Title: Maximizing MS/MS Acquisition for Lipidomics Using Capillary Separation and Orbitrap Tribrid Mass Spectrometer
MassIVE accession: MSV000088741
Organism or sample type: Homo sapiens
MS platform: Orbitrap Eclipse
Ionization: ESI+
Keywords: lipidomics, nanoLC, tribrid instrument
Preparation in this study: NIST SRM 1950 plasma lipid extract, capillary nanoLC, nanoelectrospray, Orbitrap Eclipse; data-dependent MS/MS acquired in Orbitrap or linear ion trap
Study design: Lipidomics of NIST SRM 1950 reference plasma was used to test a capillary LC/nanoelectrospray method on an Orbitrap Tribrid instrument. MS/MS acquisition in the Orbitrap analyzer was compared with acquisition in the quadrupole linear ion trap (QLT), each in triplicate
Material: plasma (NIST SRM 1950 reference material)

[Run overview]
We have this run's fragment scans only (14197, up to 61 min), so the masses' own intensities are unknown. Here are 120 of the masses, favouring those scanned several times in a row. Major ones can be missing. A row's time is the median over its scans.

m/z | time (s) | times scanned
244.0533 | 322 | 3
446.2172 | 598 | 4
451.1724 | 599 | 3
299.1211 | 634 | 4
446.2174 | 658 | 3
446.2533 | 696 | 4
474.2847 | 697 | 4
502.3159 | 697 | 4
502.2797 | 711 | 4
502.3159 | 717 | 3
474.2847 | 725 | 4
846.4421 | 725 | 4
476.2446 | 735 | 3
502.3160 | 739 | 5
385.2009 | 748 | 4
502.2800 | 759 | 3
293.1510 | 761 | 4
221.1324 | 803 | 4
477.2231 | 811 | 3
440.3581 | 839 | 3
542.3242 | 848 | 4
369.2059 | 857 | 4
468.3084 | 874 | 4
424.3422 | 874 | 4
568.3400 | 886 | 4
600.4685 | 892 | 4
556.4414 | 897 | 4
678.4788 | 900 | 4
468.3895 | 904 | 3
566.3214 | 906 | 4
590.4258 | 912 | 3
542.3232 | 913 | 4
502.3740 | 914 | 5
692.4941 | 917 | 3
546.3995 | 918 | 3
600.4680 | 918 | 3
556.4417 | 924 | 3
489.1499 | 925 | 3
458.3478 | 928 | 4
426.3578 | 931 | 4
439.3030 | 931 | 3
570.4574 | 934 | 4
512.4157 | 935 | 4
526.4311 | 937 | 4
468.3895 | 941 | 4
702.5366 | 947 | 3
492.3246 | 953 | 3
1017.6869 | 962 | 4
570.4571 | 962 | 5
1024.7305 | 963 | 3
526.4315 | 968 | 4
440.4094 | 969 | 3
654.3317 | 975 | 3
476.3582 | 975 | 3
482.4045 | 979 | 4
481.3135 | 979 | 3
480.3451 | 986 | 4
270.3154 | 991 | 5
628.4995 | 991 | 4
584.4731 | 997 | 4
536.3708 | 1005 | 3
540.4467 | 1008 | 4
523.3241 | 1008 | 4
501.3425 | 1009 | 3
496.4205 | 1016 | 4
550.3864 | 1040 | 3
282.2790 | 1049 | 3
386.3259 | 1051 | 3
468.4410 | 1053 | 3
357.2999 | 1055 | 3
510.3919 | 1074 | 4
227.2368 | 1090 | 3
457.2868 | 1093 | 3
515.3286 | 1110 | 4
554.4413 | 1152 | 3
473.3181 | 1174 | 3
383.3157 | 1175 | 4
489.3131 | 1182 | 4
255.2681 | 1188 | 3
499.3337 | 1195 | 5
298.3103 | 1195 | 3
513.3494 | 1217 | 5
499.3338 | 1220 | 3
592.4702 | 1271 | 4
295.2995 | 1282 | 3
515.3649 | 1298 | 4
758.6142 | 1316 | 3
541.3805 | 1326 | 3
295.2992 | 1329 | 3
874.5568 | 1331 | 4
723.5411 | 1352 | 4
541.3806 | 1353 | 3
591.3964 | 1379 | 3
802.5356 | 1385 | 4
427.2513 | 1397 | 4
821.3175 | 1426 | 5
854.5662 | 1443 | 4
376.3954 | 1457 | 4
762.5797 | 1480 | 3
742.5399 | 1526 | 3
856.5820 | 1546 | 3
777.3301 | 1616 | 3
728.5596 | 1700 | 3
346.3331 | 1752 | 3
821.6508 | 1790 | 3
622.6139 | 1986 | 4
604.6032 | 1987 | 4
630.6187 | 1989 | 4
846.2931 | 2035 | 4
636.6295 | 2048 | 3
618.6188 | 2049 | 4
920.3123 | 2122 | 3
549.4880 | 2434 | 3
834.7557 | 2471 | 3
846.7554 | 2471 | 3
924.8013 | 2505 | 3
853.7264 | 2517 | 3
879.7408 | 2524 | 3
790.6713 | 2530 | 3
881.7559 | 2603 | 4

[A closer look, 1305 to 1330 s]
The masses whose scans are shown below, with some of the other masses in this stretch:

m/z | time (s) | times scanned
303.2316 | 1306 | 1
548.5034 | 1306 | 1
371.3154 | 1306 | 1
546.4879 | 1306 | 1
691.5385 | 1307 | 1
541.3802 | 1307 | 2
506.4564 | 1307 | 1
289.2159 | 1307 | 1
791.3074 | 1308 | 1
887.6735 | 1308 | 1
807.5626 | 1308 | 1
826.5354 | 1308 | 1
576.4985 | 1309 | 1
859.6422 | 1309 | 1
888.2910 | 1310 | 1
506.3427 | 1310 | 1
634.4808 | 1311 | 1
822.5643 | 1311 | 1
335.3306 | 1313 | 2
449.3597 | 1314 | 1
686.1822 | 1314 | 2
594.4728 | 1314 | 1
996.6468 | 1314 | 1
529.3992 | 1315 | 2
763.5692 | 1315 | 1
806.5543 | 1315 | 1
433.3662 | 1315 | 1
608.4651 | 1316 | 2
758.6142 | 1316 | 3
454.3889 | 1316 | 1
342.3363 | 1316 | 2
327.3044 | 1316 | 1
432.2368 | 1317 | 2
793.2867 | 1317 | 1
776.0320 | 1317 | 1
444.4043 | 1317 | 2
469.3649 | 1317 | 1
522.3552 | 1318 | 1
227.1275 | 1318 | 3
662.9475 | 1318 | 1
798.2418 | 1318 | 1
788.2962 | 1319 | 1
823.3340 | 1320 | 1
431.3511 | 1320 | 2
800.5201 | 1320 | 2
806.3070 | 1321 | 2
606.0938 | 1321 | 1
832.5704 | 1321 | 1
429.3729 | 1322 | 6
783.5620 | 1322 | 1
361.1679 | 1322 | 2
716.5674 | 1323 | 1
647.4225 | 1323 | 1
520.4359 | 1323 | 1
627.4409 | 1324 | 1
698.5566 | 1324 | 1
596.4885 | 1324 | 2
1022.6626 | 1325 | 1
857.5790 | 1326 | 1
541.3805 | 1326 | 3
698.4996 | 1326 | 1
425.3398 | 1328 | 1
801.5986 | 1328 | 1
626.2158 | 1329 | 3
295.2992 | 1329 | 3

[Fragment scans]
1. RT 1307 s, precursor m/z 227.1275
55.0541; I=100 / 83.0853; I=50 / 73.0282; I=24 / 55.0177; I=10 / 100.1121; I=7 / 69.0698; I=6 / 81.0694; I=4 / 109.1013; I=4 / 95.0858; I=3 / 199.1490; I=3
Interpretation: Likely formula C12H18O4 ([M+H]+, ion C12H19O4+).
Chance of each structure for C12H18O4 [M+H]+:
- 1,6-Bis(acryloyloxy)hexane, C=CC(=O)OCCCCCCOC(=O)C=C 0.49
- (3-methyl-5-prop-2-enoyloxypentyl) prop-2-enoate, C=CC(=O)OCCC(C)CCOC(=O)C=C 0.07
- 2-prop-2-enoyloxyhexyl prop-2-enoate, C=CC(=O)OCC(CCCC)OC(=O)C=C 0.04
- 5-prop-2-enoyloxyhexyl prop-2-enoate, C=CC(=O)OCCCCC(C)OC(=O)C=C 0.04
- something else 0.36
Annotated peaks:
- 83.0853: C6H11+
- 81.0694: C6H9+
- 73.0282: C3H5O2+
- 69.0698: C5H9+
- 55.0541: C4H7+
- 55.0177: C3H3O+

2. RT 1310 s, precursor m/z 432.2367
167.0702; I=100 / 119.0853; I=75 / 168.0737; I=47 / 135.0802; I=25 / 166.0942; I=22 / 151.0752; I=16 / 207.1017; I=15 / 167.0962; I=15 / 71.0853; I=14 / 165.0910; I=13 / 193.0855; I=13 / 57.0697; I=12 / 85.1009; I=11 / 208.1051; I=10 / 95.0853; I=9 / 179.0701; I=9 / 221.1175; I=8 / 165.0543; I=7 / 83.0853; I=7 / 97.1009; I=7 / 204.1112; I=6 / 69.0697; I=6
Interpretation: Small ions: 167.0702 C9H11O3+, 165.0910 C10H13O2+, 151.0752 C9H11O2+, 135.0802 C9H11O+, 119.0853 C9H11+, 97.1009 C7H13+, 95.0853 C7H11+, 85.1009 C6H13+, 83.0853 C6H11+, 71.0853 C5H11+, 69.0697 C5H9+, 57.0697 C4H9+. No confident formula. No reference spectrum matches.

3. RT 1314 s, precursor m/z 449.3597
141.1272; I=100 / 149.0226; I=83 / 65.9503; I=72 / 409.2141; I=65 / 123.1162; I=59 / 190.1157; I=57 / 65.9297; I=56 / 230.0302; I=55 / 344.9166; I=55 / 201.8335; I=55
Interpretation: The ion is C26H50NaO4+. Another ion of the same compound would help confirm this. Much of the strong signal is not assigned to this ion.

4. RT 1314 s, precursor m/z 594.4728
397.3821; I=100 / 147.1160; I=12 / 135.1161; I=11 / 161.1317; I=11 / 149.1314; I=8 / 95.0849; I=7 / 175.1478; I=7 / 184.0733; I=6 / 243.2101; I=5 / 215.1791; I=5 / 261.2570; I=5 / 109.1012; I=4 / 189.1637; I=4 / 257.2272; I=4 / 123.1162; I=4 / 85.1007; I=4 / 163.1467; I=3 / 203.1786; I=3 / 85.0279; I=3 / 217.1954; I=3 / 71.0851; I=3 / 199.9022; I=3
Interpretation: Likely Daucosterol, CCC(CCC(C)C1CCC2C3CC=C4CC(OC5OC(CO)C(O)C(O)C5O)CCC4(C)C3CCC12C)C(C)C or a close isomer (C35H60O6, [M+NH4]+). Likely class: Steroids and steroid derivatives.
Chance of each structure for C35H60O6 [M+NH4]+:
- Daucosterol, CCC(CCC(C)C1CCC2C3CC=C4CC(OC5OC(CO)C(O)C(O)C5O)CCC4(C)C3CCC12C)C(C)C 0.44
- CCC(CCC(C)C1CCC2C3CC=C4CC(OC5C(O)C(O)OC(CO)C5O)CCC4(C)C3CCC12C)C(C)C 0.05
- CCC(CCC(C)C1CCC2(C)C3CC=C4CC(OC5OC(CO)C(O)C(O)C5O)CCC4C3CCC12C)C(C)C 0.04
- something else 0.47
Annotated peaks:
- 397.3821: C29H49+
- 261.2570: C19H33+
- 243.2101: C18H27+
- 215.1791: C16H23+
- 189.1637: C14H21+
- 175.1478: C13H19+
- 161.1317: C12H17+
- 149.1314: C11H17+
- 147.1160: C11H15+
- 135.1161: C10H15+
- 123.1162: C9H15+
- 109.1012: C8H13+
- 95.0849: C7H11+

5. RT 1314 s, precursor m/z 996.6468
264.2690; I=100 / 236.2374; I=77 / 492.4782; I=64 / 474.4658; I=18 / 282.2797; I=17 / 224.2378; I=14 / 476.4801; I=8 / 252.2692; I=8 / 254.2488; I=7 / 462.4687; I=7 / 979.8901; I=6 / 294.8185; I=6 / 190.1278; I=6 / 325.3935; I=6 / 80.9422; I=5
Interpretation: The ion is C50H94NO18+.

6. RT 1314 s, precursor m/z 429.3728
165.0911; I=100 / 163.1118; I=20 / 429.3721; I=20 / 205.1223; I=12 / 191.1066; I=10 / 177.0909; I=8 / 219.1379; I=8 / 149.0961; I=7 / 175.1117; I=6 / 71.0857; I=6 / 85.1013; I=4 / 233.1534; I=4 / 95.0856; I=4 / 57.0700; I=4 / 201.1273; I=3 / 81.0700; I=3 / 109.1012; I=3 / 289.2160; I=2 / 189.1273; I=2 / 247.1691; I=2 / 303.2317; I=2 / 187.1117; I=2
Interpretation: The ion is C29H49O2+. Likely class: Prenol lipids.
Annotated peaks:
- 429.3721: C29H49O2+ precursor
- 233.1534: C15H21O2+
- 219.1379: C14H19O2+
- 205.1223: C13H17O2+
- 191.1066: C12H15O2+
- 177.0909: C11H13O2+
- 175.1117: C12H15O+
- 165.0911: C10H13O2+
- 163.1118: C11H15O+
- 149.0961: C10H13O+
- 95.0856: C7H11+
- 85.1013: C6H13+
- 71.0857: C5H11+

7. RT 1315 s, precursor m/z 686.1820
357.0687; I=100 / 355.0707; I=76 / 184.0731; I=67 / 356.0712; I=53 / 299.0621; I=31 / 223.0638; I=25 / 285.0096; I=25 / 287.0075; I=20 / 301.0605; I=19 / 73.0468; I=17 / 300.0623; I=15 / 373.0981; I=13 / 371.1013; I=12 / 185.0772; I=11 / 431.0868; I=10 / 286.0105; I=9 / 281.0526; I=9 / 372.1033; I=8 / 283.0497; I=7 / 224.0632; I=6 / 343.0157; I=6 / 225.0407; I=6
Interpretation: Likely siloxane background ion. This scan alone may not settle the call.

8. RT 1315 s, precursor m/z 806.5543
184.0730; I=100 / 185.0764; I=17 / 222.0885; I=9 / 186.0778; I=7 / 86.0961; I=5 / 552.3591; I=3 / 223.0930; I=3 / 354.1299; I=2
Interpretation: Likely formula C42H80NO11P ([M+H]+, ion C42H81NO11P+). Likely class: Glycerophospholipids.
Annotated peaks:
- 222.0885: C8H17NO4P+
- 184.0730: C5H15NO4P+
- 86.0961: C5H12N+

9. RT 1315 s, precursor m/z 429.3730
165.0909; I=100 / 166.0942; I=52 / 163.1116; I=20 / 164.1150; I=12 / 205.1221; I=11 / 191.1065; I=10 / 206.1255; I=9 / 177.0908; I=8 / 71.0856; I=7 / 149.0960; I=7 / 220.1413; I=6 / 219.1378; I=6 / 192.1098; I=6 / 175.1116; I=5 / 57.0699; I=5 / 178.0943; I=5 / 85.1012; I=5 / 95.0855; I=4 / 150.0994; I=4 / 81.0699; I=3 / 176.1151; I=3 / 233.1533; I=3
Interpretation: The ion is C29H49O2+. Likely class: Prenol lipids.
Chance of each structure for C29H48O2 [M+H]+:
- Cc1c(C)c2c(c(C)c1O)CCC(C)(C=CCC(C)CCCC(C)CCCC(C)C)O2 0.26
- something else 0.74
Annotated peaks:
- 219.1378: C14H19O2+
- 205.1221: C13H17O2+
- 191.1065: C12H15O2+
- 177.0908: C11H13O2+
- 175.1116: C12H15O+
- 165.0909: C10H13O2+
- 163.1116: C11H15O+
- 149.0960: C10H13O+
- 95.0855: C7H11+
- 85.1012: C6H13+
- 71.0856: C5H11+
- 57.0699: C4H9+

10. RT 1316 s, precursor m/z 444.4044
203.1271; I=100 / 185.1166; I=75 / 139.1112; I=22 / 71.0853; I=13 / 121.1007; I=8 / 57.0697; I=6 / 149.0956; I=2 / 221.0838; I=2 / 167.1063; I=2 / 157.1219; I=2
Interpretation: The ion is C26H54NO4+. Likely class: Fatty Acyls.
Annotated peaks:
- 203.1271: C10H19O4+
- 185.1166: C10H17O3+
- 139.1112: C9H15O+
- 121.1007: C9H13+
- 71.0853: C5H11+
- 57.0697: C4H9+

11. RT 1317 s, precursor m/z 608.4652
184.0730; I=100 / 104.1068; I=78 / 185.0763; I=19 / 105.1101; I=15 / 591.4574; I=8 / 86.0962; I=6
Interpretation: Level 3: LPC 24:0 | C32H66NO7P | [M+H]+. Branching and the place of the chain on the backbone are not determined.
Annotated peaks:
- 184.0730: C5H15NO4P+
- 104.1068: C5H14NO+
- 86.0962: C5H12N+

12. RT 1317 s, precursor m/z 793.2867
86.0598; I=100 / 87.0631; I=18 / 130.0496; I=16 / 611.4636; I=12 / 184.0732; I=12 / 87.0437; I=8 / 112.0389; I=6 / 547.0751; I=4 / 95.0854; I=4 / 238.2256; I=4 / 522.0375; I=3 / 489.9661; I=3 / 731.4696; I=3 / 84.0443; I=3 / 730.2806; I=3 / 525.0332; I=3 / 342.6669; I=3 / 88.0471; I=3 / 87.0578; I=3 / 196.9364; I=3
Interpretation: Small ions: 130.0496 C5H8NO3+, 112.0389 C5H6NO2+, 87.0437 C4H7O2+, 86.0598 C4H8NO+. No confident formula. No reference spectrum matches.

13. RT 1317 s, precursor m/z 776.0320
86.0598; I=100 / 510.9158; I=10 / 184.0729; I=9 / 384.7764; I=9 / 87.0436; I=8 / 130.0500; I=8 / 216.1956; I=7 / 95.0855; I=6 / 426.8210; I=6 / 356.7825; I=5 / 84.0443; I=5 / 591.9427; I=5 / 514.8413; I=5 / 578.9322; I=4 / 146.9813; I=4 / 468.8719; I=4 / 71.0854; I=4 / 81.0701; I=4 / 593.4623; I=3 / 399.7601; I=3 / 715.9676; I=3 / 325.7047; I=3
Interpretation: Small ions: 130.0500 C5H8NO3+, 95.0855 C7H11+, 87.0436 C4H7O2+, 86.0598 C4H8NO+, 84.0443 C4H6NO+. No confident formula. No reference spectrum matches.

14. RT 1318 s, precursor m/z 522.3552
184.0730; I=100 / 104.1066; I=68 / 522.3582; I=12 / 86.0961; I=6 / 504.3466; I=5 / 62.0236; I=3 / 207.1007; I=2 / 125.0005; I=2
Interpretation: lysophosphatidylcholine; LPC 18:1; C26H52NO7P; [M+H]+.
Annotated peaks:
- 522.3582: C26H53NO7P+ precursor
- 184.0730: C5H15NO4P+
- 104.1066: C5H14NO+
- 86.0961: C5H12N+

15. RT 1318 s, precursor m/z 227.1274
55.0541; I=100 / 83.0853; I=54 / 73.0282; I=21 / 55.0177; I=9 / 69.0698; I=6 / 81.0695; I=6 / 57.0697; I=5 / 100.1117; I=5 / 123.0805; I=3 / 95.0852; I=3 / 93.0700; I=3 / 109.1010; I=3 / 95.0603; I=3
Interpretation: Likely formula C12H18O4 ([M+H]+, ion C12H19O4+).
Chance of each structure for C12H18O4 [M+H]+:
- 1,6-Bis(acryloyloxy)hexane, C=CC(=O)OCCCCCCOC(=O)C=C 0.48
- (3-methyl-5-prop-2-enoyloxypentyl) prop-2-enoate, C=CC(=O)OCCC(C)CCOC(=O)C=C 0.07
- 2-prop-2-enoyloxyhexyl prop-2-enoate, C=CC(=O)OCC(CCCC)OC(=O)C=C 0.04
- 5-prop-2-enoyloxyhexyl prop-2-enoate, C=CC(=O)OCCCCC(C)OC(=O)C=C 0.04
- something else 0.37
Annotated peaks:
- 83.0853: C6H11+
- 81.0695: C6H9+
- 73.0282: C3H5O2+
- 69.0698: C5H9+
- 57.0697: C4H9+
- 55.0541: C4H7+
- 55.0177: C3H3O+

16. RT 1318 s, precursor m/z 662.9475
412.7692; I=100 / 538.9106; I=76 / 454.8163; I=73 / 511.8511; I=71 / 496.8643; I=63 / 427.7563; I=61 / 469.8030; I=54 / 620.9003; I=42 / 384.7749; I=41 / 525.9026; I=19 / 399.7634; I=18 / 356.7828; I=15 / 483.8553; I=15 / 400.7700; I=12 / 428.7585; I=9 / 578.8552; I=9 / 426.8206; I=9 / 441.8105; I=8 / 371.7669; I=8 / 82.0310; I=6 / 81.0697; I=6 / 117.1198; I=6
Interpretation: Likely inorganic or metal-containing ion.

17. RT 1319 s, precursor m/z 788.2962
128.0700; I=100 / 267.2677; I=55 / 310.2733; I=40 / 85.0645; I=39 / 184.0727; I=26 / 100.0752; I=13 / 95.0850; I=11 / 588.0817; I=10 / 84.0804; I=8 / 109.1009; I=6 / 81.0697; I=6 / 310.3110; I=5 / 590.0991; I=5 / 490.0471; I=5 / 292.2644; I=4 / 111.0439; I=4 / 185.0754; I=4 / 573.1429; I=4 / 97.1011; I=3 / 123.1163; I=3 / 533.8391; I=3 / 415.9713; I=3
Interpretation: Small ions: 128.0700 C6H10NO2+, 109.1009 C8H13+, 100.0752 C5H10NO+, 95.0850 C7H11+, 85.0645 C5H9O+, 84.0804 C5H10N+, 81.0697 C6H9+. No confident formula. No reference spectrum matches.

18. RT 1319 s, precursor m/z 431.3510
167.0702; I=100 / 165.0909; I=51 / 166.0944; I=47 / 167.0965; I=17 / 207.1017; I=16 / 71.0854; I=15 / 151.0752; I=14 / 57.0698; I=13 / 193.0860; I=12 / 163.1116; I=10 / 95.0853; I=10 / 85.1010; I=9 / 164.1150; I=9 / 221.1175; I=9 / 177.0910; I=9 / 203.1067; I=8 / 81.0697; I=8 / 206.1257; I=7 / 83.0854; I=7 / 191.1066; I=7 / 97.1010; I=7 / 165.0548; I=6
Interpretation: Ion formula probably C28H47O3+. This scan alone may not settle the call.
Annotated peaks:
- 221.1175: C13H17O3+
- 207.1017: C12H15O3+
- 203.1067: C13H15O2+
- 193.0860: C11H13O3+
- 191.1066: C12H15O2+
- 177.0910: C11H13O2+
- 167.0702: C9H11O3+
- 165.0909: C10H13O2+
- 165.0548: C9H9O3+
- 163.1116: C11H15O+
- 151.0752: C9H11O2+
- 97.1010: C7H13+
- 95.0853: C7H11+
- 85.1010: C6H13+
- 83.0854: C6H11+
- 81.0697: C6H9+
- 71.0854: C5H11+
- 57.0698: C4H9+

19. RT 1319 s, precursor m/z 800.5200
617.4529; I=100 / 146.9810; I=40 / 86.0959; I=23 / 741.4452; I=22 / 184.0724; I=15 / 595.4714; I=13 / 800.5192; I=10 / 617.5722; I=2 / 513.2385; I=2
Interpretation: Likely formula C44H76NO8P ([M+Na]+, ion C44H76NNaO8P+).
Annotated peaks:
- 800.5192: C44H76NNaO8P+ precursor
- 741.4452: C41H67NaO8P+ loss of C3H9N
- 595.4714: C39H63O4+
- 146.9810: C2H5NaO4P+
- 86.0959: C5H12N+

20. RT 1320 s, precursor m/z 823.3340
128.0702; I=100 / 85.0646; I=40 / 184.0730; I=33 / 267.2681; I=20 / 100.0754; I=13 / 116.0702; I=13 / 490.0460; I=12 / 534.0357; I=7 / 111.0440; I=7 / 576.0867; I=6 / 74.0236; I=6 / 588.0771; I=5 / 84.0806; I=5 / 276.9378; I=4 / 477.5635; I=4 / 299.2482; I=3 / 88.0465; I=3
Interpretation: Small ions: 128.0702 C6H10NO2+, 116.0702 C5H10NO2+, 111.0440 C6H7O2+, 100.0754 C5H10NO+, 85.0646 C5H9O+, 74.0236 C2H4NO2+. No confident formula. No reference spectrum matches.

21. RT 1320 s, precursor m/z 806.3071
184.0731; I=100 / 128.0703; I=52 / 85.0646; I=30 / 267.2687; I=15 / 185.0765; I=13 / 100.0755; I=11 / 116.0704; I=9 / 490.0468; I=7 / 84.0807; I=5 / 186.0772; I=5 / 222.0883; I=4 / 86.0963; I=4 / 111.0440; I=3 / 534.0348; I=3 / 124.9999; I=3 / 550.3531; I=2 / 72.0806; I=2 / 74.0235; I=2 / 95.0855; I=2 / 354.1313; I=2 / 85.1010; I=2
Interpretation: Small ions: 128.0703 C6H10NO2+, 116.0704 C5H10NO2+, 100.0755 C5H10NO+, 85.0646 C5H9O+, 84.0807 C5H10N+. No confident formula. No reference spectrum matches.

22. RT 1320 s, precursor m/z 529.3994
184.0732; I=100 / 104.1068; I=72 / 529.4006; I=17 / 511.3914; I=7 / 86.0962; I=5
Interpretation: Ranked ion formulas (unconfirmed): C32H53N2O4+ 0.89. Assuming C32H53N2O4+: fragment formulas: 104.1068 C5H14NO+, 86.0962 C5H12N+. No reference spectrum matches.

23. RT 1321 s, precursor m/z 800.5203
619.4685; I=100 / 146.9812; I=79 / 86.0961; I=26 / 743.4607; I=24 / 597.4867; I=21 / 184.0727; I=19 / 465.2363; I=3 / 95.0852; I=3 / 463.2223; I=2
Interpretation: Likely formula C44H76NO8P ([M+Na]+, ion C44H76NNaO8P+). This scan alone may not settle the call.
Annotated peaks:
- 743.4607: C41H69NaO8P+ loss of C3H7N
- 597.4867: C39H65O4+
- 146.9812: C2H5NaO4P+
- 86.0961: C5H12N+

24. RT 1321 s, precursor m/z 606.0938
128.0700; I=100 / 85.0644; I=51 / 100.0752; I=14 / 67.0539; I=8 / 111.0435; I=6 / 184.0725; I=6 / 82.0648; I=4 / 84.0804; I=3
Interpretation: Ranked ion formulas (unconfirmed): C22H24NO19+ 0.78. Assuming C22H24NO19+: assigned product ions: 128.0700 C6H10NO2+, 111.0435 C6H7O2+, 100.0752 C5H10NO+, 85.0644 C5H9O+, 67.0539 C5H7+. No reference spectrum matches.

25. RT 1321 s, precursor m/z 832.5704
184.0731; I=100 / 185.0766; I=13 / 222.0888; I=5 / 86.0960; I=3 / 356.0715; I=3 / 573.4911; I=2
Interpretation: Ion formula probably C44H83NO11P+. Likely class: Glycerophospholipids.
Chance of each structure for C44H82NO11P [M+H]+:
- p-isopgf2-pc, CCCCCCCCCCCCCCCC(=O)OCC(COP(=O)([O-])OCC[N+](C)(C)C)OC(=O)CCCC=CCC1C(O)CC(O)C1C=CC(O)CCCCC 0.10
- CCCCCCCCCCCCCCCC(=O)OC(COC(=O)CCCCCCC1C(O)CC(=O)C1C=CC(O)CCCCC)COP(=O)([O-])OCC[N+](C)(C)C 0.03
- something else 0.87
Annotated peaks:
- 222.0888: C8H17NO4P+
- 184.0731: C5H15NO4P+

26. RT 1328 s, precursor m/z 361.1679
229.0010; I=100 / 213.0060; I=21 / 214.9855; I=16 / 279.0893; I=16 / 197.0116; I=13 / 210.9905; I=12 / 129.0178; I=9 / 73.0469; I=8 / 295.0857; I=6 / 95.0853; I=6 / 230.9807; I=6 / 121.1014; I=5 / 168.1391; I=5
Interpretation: Small ions: 129.0178 C5H5O4+, 121.1014 C9H13+, 95.0853 C7H11+. No confident formula. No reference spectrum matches.

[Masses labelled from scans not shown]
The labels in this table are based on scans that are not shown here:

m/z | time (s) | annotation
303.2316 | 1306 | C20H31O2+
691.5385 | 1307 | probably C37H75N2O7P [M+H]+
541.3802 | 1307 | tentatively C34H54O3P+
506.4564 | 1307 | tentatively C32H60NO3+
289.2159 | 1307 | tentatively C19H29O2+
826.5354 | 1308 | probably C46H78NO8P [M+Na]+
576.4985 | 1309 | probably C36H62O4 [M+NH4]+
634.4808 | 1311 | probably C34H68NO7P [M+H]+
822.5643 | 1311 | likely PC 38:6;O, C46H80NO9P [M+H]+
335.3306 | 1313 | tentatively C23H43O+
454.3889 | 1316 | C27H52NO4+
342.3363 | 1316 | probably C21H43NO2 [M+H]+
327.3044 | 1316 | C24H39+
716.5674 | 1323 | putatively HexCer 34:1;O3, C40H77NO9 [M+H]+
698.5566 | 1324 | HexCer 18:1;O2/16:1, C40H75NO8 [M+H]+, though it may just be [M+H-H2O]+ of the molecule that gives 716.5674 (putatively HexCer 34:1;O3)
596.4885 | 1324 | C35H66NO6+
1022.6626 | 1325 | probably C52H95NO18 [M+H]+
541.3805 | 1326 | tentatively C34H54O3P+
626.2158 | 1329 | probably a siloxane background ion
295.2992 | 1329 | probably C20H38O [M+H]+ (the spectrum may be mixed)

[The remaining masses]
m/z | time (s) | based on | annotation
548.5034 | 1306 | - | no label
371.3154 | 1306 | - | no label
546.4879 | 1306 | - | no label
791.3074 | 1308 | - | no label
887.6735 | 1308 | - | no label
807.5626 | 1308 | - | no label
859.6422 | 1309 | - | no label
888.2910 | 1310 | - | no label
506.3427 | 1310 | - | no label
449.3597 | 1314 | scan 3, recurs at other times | probably C26H50NaO4+ (the spectrum may be mixed) (perhaps background, or a peak's tail)
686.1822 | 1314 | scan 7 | probably a siloxane background ion
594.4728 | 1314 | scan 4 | likely Daucosterol or an isomer, C35H60O6 [M+NH4]+
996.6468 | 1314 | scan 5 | probably C50H94NO18+
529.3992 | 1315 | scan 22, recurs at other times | no label (perhaps background, or a peak's tail)
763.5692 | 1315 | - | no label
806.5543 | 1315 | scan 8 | probably C42H80NO11P [M+H]+
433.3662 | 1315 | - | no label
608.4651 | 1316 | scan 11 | LPC 24:0, C32H66NO7P [M+H]+
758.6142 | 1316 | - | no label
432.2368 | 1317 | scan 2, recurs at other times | no label (perhaps background, or a peak's tail)
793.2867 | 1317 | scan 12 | no label
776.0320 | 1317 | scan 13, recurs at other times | no label (perhaps background, or a peak's tail)
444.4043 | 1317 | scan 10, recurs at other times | C26H54NO4+ (perhaps background, or a peak's tail)
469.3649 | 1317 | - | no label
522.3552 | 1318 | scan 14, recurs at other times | LPC 18:1, C26H52NO7P [M+H]+ (perhaps background, or a peak's tail)
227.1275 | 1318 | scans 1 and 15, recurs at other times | probably C12H18O4 [M+H]+ (perhaps background, or a peak's tail)
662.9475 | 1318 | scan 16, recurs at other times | probably an inorganic or metal-containing ion (perhaps background, or a peak's tail)
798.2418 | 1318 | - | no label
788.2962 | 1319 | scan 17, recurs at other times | no label (perhaps background, or a peak's tail)
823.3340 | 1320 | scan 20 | no label
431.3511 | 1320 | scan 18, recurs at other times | tentatively C28H47O3+ (perhaps background, or a peak's tail)
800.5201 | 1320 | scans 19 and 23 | probably C44H76NO8P [M+Na]+
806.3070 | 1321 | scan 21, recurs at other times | no label (perhaps background, or a peak's tail)
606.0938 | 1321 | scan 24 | no label
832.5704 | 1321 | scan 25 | tentatively C44H83NO11P+
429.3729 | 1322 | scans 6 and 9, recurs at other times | C29H49O2+ (perhaps background, or a peak's tail)
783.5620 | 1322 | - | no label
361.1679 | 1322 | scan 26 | no label
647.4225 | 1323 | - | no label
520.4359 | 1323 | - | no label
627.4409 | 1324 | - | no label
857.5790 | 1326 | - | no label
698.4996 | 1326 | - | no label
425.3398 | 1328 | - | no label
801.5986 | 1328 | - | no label